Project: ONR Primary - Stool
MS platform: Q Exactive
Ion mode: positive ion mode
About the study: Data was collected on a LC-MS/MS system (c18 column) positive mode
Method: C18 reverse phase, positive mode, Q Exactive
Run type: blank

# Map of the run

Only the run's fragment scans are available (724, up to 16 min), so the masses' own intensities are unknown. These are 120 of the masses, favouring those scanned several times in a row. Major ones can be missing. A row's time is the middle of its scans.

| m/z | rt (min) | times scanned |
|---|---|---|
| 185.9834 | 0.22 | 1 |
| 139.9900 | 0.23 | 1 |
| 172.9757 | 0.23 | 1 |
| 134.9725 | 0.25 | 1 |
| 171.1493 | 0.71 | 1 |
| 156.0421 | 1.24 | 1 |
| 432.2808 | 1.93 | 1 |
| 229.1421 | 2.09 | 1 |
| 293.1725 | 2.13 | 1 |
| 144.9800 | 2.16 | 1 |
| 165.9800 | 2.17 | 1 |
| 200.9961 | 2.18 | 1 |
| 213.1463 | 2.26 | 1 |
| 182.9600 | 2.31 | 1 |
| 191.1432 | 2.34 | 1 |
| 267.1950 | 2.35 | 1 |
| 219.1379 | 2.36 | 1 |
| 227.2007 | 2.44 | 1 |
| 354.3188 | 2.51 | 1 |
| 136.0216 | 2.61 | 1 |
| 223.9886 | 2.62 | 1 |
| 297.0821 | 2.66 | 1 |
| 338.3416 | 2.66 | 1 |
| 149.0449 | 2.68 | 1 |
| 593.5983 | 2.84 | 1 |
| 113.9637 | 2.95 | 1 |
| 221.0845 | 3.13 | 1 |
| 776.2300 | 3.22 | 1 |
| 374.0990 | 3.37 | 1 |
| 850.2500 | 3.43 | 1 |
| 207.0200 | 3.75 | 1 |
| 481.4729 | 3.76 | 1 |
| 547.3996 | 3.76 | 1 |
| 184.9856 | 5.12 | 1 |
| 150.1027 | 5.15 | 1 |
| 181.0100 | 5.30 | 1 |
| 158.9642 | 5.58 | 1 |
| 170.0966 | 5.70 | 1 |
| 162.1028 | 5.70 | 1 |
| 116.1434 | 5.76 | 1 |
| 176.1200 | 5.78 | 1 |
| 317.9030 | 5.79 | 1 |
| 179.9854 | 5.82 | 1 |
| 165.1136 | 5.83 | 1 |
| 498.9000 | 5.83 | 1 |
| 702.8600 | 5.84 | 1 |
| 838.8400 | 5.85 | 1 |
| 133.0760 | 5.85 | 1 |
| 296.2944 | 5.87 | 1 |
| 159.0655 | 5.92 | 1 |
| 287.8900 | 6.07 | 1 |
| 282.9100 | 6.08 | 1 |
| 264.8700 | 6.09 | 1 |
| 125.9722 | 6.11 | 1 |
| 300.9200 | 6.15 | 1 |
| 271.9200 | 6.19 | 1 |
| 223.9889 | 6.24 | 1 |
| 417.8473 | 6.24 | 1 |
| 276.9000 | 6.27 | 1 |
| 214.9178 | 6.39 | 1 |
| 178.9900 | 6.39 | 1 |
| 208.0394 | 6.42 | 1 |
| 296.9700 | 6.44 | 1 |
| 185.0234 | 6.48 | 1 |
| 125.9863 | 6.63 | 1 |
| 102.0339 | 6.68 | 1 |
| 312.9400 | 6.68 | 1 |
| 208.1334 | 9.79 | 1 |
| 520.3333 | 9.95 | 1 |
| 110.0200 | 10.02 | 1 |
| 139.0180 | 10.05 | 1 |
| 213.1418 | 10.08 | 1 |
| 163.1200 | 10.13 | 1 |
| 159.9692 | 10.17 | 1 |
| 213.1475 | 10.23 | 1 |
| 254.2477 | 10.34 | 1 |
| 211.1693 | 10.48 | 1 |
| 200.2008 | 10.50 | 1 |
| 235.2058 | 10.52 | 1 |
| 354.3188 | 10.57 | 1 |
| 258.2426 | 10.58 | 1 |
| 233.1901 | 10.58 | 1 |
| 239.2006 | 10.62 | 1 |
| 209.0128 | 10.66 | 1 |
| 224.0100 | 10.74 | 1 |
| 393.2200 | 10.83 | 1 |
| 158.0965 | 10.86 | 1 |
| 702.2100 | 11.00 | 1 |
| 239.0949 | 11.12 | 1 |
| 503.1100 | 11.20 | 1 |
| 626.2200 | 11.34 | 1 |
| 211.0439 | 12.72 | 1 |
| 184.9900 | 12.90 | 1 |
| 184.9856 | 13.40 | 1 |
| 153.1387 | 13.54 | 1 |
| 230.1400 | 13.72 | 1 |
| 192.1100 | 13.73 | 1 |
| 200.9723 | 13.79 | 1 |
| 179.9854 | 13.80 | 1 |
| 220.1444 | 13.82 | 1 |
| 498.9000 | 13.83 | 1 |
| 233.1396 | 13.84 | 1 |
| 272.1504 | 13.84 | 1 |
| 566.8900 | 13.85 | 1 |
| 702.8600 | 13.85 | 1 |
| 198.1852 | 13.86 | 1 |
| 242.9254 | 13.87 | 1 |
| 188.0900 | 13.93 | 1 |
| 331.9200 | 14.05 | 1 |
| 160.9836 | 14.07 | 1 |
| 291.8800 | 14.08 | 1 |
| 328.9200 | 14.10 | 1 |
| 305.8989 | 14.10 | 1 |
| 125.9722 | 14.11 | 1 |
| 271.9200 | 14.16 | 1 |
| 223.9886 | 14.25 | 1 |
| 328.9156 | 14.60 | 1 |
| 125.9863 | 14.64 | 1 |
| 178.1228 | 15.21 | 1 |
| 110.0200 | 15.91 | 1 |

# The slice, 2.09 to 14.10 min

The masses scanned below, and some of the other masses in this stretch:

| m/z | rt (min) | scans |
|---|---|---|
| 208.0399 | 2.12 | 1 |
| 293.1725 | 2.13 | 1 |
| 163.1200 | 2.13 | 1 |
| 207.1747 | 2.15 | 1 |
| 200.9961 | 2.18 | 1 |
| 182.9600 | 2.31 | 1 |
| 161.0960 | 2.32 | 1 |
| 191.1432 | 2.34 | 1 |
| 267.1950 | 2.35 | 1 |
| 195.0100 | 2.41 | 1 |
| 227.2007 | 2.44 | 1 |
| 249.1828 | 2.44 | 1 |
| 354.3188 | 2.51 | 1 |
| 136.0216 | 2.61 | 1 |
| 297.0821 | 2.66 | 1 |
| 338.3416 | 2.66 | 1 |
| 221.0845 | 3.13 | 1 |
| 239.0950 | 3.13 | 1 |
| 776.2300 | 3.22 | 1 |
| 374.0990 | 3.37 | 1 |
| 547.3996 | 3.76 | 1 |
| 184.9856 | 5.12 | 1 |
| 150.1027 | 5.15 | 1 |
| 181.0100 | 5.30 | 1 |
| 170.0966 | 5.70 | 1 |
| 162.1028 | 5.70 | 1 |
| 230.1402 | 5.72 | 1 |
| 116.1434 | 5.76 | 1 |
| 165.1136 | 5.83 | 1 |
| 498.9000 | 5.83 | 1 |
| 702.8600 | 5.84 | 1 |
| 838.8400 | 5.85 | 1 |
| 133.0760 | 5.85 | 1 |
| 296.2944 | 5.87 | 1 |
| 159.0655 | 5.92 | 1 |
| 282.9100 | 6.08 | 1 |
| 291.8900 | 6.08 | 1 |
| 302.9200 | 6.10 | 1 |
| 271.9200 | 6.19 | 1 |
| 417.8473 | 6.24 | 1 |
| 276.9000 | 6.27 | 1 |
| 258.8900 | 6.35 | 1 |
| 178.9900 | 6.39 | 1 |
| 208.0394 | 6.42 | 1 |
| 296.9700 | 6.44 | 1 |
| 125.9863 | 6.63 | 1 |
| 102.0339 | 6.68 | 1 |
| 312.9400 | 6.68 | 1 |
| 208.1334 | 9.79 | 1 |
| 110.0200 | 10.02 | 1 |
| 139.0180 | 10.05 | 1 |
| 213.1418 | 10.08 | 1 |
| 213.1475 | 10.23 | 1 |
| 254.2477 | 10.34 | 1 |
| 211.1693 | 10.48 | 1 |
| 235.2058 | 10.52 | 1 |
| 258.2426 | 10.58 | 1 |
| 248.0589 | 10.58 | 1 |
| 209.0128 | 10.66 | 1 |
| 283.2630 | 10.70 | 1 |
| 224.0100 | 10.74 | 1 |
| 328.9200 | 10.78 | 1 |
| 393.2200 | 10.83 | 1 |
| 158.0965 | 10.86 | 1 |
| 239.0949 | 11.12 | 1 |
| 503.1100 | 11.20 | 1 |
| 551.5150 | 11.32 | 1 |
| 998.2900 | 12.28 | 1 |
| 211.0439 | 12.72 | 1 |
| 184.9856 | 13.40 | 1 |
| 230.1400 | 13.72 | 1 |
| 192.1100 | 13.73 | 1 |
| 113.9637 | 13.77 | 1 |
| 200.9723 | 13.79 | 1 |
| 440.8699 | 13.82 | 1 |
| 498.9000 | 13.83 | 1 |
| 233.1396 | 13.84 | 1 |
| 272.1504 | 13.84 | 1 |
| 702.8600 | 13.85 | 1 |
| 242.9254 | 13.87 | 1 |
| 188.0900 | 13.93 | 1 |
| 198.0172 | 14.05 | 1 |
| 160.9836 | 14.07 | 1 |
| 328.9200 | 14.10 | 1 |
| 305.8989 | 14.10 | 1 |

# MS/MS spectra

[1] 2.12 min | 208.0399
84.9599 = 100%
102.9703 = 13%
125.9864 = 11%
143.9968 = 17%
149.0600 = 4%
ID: Probably not a sample metabolite as such: calcium adduct ion, CaC7H10N3O2+. Confidence 0.80.

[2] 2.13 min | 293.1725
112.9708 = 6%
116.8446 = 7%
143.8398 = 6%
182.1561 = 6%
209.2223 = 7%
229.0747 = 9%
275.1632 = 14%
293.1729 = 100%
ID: Tentative composition C15H26NaO4+. This scan alone may not settle the call.

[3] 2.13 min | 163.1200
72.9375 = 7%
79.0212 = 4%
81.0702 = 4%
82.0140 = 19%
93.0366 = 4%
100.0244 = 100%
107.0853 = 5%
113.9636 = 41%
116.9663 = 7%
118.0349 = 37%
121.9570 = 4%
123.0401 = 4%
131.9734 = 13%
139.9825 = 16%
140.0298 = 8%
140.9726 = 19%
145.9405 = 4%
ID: Reads as inorganic or metal-containing ion. This scan alone may not settle the call. Confidence 0.78.

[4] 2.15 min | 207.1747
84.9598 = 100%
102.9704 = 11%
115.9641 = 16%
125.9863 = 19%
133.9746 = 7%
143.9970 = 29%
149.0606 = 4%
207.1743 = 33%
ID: Tentative composition C14H23O+. This spectrum alone may not be enough to confirm it. Much of the strong signal is not assigned to this ion.

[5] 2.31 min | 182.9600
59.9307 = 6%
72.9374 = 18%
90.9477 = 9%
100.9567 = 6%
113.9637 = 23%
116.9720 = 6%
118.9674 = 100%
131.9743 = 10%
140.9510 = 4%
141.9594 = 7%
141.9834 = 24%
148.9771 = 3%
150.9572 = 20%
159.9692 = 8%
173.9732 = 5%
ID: Reads as inorganic or metal-containing ion. Confidence 0.80.

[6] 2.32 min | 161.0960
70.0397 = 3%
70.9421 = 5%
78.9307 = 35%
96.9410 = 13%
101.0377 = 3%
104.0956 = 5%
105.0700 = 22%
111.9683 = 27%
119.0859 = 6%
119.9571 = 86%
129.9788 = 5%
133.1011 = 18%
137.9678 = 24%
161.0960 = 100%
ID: Tentative composition C11H13O+. Another ion of the same compound would help confirm this.

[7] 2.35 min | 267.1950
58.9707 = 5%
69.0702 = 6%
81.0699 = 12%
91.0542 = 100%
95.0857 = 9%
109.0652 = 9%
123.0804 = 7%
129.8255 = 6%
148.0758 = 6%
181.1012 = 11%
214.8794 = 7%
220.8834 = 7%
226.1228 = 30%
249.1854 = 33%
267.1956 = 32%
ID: The ion is C16H27O3+. This scan alone may not settle the call. Confidence 0.94.
Fragment ions: m/z 69.0702 C5H9+ | m/z 81.0699 C6H9+ | m/z 91.0542 C7H7+ | m/z 95.0857 C7H11+ | m/z 109.0652 C7H9O+ | m/z 123.0804 C8H11O+ | m/z 249.1854 C16H25O2+ | m/z 267.1956 C16H27O3+ precursor
Chance of each structure for C16H26O3 [M+H]+: 3-[(E)-dodec-1-enyl]oxolane-2,5-dione, CCCCCCCCCCC=CC1CC(=O)OC1=O: 7% | 3,4-Dimethyl-5-propyl-2-furanheptanoic acid, CCCc1oc(CCCCCCC(=O)O)c(C)c1C: 3% | CCCCCCCCCCC(=O)OCc1ccco1 (in silico): 3% | none of these: 87%

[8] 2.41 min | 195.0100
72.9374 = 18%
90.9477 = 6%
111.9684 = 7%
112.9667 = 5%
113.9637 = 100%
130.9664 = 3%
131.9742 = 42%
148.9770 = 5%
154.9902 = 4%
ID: Reads as inorganic or metal-containing ion. Confidence 0.80.

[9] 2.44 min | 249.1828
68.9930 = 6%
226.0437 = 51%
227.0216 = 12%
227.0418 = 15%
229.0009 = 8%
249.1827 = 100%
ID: The ion is C14H26NaO2+. Another ion of the same compound would help confirm this.

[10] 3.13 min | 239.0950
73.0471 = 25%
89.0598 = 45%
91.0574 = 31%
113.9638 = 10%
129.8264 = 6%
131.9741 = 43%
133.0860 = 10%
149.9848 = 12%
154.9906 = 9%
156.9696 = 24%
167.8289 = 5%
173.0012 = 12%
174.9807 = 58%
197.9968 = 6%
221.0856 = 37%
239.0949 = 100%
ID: Reads as metal adduct ion. Confidence 0.69.

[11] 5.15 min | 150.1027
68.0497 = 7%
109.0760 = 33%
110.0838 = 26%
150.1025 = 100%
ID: The ion is C8H12N3+. Confidence 1.00.
Fragment ions: m/z 68.0497 C4H6N+ | m/z 109.0760 C6H9N2+ | m/z 150.1025 C8H12N3+ precursor

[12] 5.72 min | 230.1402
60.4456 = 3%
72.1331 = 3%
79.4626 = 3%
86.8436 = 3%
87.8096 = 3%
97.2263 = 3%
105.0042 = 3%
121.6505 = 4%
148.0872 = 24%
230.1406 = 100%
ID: The ion is C12H16N5+. This scan alone may not settle the call.

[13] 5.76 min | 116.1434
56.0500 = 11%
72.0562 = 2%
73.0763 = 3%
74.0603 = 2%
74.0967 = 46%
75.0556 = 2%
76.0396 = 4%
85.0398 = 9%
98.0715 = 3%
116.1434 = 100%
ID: Likely formula C7H17N ([M+H]+, ion C7H18N+). Confidence 0.96. Class: Organonitrogen compounds.
Fragment ions: m/z 74.0967 C4H12N+ | m/z 116.1434 C7H18N+ precursor

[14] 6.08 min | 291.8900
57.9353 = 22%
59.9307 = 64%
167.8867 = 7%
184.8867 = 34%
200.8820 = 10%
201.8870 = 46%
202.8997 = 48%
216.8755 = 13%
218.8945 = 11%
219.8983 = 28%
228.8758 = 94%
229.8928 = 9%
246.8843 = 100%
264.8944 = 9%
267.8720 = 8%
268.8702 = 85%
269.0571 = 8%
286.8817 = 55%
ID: Reads as inorganic or metal-containing ion. Confidence 0.80.

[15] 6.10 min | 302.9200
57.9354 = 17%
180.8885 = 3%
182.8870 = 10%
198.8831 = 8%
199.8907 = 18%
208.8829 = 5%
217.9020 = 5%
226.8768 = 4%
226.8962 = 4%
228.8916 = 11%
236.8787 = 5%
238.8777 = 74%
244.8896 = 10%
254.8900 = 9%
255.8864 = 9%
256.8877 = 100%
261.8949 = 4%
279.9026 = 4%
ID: Reads as inorganic or metal-containing ion. Confidence 0.80.

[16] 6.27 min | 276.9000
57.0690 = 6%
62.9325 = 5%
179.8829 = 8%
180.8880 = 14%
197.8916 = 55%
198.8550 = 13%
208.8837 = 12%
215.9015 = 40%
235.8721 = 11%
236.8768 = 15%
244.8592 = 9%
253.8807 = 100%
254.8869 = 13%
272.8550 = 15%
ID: Reads as inorganic or metal-containing ion. Confidence 0.80.

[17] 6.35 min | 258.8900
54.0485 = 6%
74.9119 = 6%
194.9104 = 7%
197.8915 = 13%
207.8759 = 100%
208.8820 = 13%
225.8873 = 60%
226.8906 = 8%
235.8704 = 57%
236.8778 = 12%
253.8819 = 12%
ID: Reads as inorganic or metal-containing ion. Confidence 0.80.

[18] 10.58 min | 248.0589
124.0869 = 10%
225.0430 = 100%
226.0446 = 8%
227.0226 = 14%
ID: Reads as siloxane background ion. Confidence 0.95.

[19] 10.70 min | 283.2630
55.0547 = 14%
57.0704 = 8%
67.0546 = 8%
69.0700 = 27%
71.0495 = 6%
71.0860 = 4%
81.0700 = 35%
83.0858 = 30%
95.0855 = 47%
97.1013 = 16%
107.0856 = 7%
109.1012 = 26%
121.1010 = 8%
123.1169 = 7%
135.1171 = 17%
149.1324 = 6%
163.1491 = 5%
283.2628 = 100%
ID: Likely formula C18H34O2 ([M+H]+, ion C18H35O2+). Confidence 0.81.
Fragment ions: m/z 55.0547 C4H7+ | m/z 57.0704 C4H9+ | m/z 67.0546 C5H7+ | m/z 69.0700 C5H9+ | m/z 71.0495 C4H7O+ | m/z 71.0860 C5H11+ | m/z 81.0700 C6H9+ | m/z 83.0858 C6H11+ | m/z 95.0855 C7H11+ | m/z 97.1013 C7H13+ | m/z 107.0856 C8H11+ | m/z 109.1012 C8H13+ | m/z 121.1010 C9H13+ | m/z 123.1169 C9H15+ | m/z 135.1171 C10H15+ | m/z 149.1324 C11H17+ | m/z 283.2628 C18H35O2+ precursor

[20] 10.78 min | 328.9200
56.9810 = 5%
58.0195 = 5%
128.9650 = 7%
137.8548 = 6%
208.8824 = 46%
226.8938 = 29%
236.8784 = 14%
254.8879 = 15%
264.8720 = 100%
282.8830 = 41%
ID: Reads as inorganic or metal-containing ion. Confidence 0.80.

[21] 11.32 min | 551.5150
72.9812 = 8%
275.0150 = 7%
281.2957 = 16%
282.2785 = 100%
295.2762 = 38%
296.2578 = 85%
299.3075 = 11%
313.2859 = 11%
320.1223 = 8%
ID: Tentative composition C34H67N2O3+. Confidence 0.84.
Fragment ions: m/z 281.2957 C18H37N2+ | m/z 282.2785 C18H36NO+ | m/z 296.2578 C18H34NO2+ | m/z 313.2859 C18H37N2O2+

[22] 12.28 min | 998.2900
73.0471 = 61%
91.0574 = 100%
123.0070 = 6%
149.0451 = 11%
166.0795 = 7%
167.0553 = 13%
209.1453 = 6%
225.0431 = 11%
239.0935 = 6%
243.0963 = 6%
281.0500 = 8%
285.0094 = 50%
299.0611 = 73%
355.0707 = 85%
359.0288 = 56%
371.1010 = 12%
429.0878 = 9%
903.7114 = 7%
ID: Reads as siloxane background ion. Confidence 0.95.

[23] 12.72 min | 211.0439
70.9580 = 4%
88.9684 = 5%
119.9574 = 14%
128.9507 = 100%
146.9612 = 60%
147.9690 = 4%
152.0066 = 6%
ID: Reads as inorganic or metal-containing ion. Confidence 0.80.

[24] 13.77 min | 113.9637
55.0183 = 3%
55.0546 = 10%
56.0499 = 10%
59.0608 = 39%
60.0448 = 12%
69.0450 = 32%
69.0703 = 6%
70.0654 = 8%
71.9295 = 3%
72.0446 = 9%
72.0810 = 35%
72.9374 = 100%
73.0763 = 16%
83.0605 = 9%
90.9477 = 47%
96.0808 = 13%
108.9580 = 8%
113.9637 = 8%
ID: Probably not a sample metabolite as such: iron adduct ion, FeC2H4NO+. Confidence 0.97.

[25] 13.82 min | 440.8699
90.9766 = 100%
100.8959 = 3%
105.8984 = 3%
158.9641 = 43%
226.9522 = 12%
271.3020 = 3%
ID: Reads as inorganic or metal-containing ion. Confidence 0.80.

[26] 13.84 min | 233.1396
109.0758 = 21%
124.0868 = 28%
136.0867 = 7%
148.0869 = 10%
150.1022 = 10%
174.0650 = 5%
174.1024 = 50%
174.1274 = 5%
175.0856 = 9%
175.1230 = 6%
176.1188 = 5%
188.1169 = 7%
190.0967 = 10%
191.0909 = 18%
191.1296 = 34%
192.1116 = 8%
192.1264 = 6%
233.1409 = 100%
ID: Tentative composition C12H17N4O+. Confidence 0.78.
Fragment ions: m/z 109.0758 C6H9N2+ | m/z 124.0868 C6H10N3+ | m/z 136.0867 C7H10N3+ | m/z 148.0869 C8H10N3+ | m/z 150.1022 C8H12N3+ | m/z 174.1024 C10H12N3+ | m/z 175.0856 C10H11N2O+ | m/z 175.1230 C11H15N2+ | m/z 176.1188 C10H14N3+ | m/z 190.0967 C10H12N3O+ | m/z 191.1296 C10H15N4+ | m/z 192.1264 C11H16N2O+• | m/z 233.1409 C12H17N4O+ precursor

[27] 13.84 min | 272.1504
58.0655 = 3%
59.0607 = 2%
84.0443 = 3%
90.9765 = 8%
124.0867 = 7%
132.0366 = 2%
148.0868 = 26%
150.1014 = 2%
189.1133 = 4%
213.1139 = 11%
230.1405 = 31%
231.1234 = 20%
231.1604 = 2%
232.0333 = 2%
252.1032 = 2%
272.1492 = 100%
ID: The ion is C14H18N5O+. Another ion of the same compound would help confirm this. Confidence 0.95.
Fragment ions: m/z 58.0655 C3H8N+ | m/z 59.0607 C2H7N2+ | m/z 84.0443 C4H6NO+ | m/z 124.0867 C6H10N3+ | m/z 148.0868 C8H10N3+ | m/z 189.1133 C10H13N4+ | m/z 213.1139 C12H13N4+ | m/z 230.1405 C12H16N5+ | m/z 231.1234 C12H15N4O+ | m/z 272.1492 C14H18N5O+ precursor

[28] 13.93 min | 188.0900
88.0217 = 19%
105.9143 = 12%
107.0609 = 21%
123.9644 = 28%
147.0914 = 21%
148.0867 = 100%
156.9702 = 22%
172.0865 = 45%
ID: No annotation.

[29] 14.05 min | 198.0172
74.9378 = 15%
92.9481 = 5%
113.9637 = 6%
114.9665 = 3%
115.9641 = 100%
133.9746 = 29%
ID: Reads as inorganic or metal-containing ion. Confidence 0.80.

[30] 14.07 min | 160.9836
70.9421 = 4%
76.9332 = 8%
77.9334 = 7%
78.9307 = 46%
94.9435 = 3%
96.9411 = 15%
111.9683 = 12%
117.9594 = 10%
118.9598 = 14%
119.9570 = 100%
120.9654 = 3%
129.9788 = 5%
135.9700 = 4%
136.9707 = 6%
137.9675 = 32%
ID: Reads as inorganic or metal-containing ion. Confidence 0.80.

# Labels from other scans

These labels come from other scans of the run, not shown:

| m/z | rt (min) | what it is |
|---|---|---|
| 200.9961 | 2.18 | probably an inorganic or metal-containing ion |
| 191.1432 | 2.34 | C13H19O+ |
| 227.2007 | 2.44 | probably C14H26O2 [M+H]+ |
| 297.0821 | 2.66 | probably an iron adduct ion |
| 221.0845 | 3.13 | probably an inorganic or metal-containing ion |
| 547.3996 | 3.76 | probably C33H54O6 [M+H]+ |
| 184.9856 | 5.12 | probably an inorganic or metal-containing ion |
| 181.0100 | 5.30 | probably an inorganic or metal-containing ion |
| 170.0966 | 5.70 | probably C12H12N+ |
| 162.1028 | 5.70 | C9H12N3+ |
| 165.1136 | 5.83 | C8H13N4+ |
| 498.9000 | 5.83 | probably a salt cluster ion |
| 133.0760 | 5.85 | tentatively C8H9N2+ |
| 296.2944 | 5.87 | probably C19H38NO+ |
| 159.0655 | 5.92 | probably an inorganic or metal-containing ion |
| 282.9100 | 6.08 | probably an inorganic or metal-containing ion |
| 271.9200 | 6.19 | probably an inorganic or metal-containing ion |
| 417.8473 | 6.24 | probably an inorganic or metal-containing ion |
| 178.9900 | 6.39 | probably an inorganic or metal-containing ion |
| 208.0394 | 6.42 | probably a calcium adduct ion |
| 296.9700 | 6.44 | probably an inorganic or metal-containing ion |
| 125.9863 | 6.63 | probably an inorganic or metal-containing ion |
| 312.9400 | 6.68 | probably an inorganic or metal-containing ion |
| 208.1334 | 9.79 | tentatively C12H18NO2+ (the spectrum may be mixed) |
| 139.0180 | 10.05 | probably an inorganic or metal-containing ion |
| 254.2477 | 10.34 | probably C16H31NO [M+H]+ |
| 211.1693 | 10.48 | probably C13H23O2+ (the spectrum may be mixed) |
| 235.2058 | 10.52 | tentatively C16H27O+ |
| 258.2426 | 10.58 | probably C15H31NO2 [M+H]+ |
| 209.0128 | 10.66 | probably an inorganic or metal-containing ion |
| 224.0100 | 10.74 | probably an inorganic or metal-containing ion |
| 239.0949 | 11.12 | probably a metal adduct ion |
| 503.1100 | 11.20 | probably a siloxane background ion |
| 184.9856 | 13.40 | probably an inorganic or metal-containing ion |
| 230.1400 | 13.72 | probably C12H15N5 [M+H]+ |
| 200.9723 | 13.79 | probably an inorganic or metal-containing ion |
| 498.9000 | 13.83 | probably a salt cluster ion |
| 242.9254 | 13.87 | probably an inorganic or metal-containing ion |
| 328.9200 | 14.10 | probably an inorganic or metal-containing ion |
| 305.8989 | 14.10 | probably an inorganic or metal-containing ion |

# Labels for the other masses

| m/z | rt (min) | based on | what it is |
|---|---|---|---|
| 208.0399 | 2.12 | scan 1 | probably a calcium adduct ion |
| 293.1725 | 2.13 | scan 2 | tentatively C15H26NaO4+ |
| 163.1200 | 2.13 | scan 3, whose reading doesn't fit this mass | unknown |
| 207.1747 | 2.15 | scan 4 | tentatively C14H23O+ (the spectrum may be mixed) |
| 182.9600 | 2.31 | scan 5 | probably an inorganic or metal-containing ion |
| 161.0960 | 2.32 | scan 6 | tentatively C11H13O+ |
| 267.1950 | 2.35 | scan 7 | probably C16H27O3+ |
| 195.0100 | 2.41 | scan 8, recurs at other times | probably an inorganic or metal-containing ion (perhaps background, or a peak's tail) |
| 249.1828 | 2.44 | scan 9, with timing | probably [M+Na]+ of the molecule that gives 227.2007 (C14H26O2) |
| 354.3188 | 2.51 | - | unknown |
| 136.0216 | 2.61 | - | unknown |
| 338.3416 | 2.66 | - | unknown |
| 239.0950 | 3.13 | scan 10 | probably a metal adduct ion |
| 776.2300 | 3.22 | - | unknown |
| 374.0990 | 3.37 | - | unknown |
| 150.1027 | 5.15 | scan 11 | C8H12N3+ |
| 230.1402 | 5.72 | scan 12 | probably C12H16N5+ |
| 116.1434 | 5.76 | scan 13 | probably C7H17N [M+H]+ |
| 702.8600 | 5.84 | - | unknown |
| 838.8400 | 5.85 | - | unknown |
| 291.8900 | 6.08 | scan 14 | probably an inorganic or metal-containing ion |
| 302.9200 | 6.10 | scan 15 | probably an inorganic or metal-containing ion |
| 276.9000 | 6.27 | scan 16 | probably an inorganic or metal-containing ion |
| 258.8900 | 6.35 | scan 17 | probably an inorganic or metal-containing ion |
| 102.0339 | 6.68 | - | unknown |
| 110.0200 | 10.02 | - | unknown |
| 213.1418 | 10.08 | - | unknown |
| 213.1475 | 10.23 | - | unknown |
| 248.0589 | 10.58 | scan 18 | probably a siloxane background ion |
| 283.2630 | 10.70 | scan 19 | probably C18H34O2 [M+H]+ |
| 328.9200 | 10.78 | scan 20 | probably an inorganic or metal-containing ion |
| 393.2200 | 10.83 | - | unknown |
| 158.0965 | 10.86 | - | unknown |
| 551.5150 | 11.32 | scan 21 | tentatively C34H67N2O3+ |
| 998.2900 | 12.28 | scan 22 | probably a siloxane background ion |
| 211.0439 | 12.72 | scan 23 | probably an inorganic or metal-containing ion |
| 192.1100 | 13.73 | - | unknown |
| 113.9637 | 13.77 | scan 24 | probably an iron adduct ion |
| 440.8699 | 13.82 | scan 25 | probably an inorganic or metal-containing ion |
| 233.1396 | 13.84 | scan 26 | tentatively C12H17N4O+ |
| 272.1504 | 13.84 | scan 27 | probably C14H18N5O+ |
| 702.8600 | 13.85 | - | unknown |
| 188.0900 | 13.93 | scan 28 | unknown |
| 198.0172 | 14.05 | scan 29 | probably an inorganic or metal-containing ion |
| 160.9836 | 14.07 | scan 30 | probably an inorganic or metal-containing ion |

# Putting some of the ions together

- At 2.44 min, 2 masses probably come from one molecule, C14H26O2: 227.2007 [M+H]+ and 249.1828 [M+Na]+.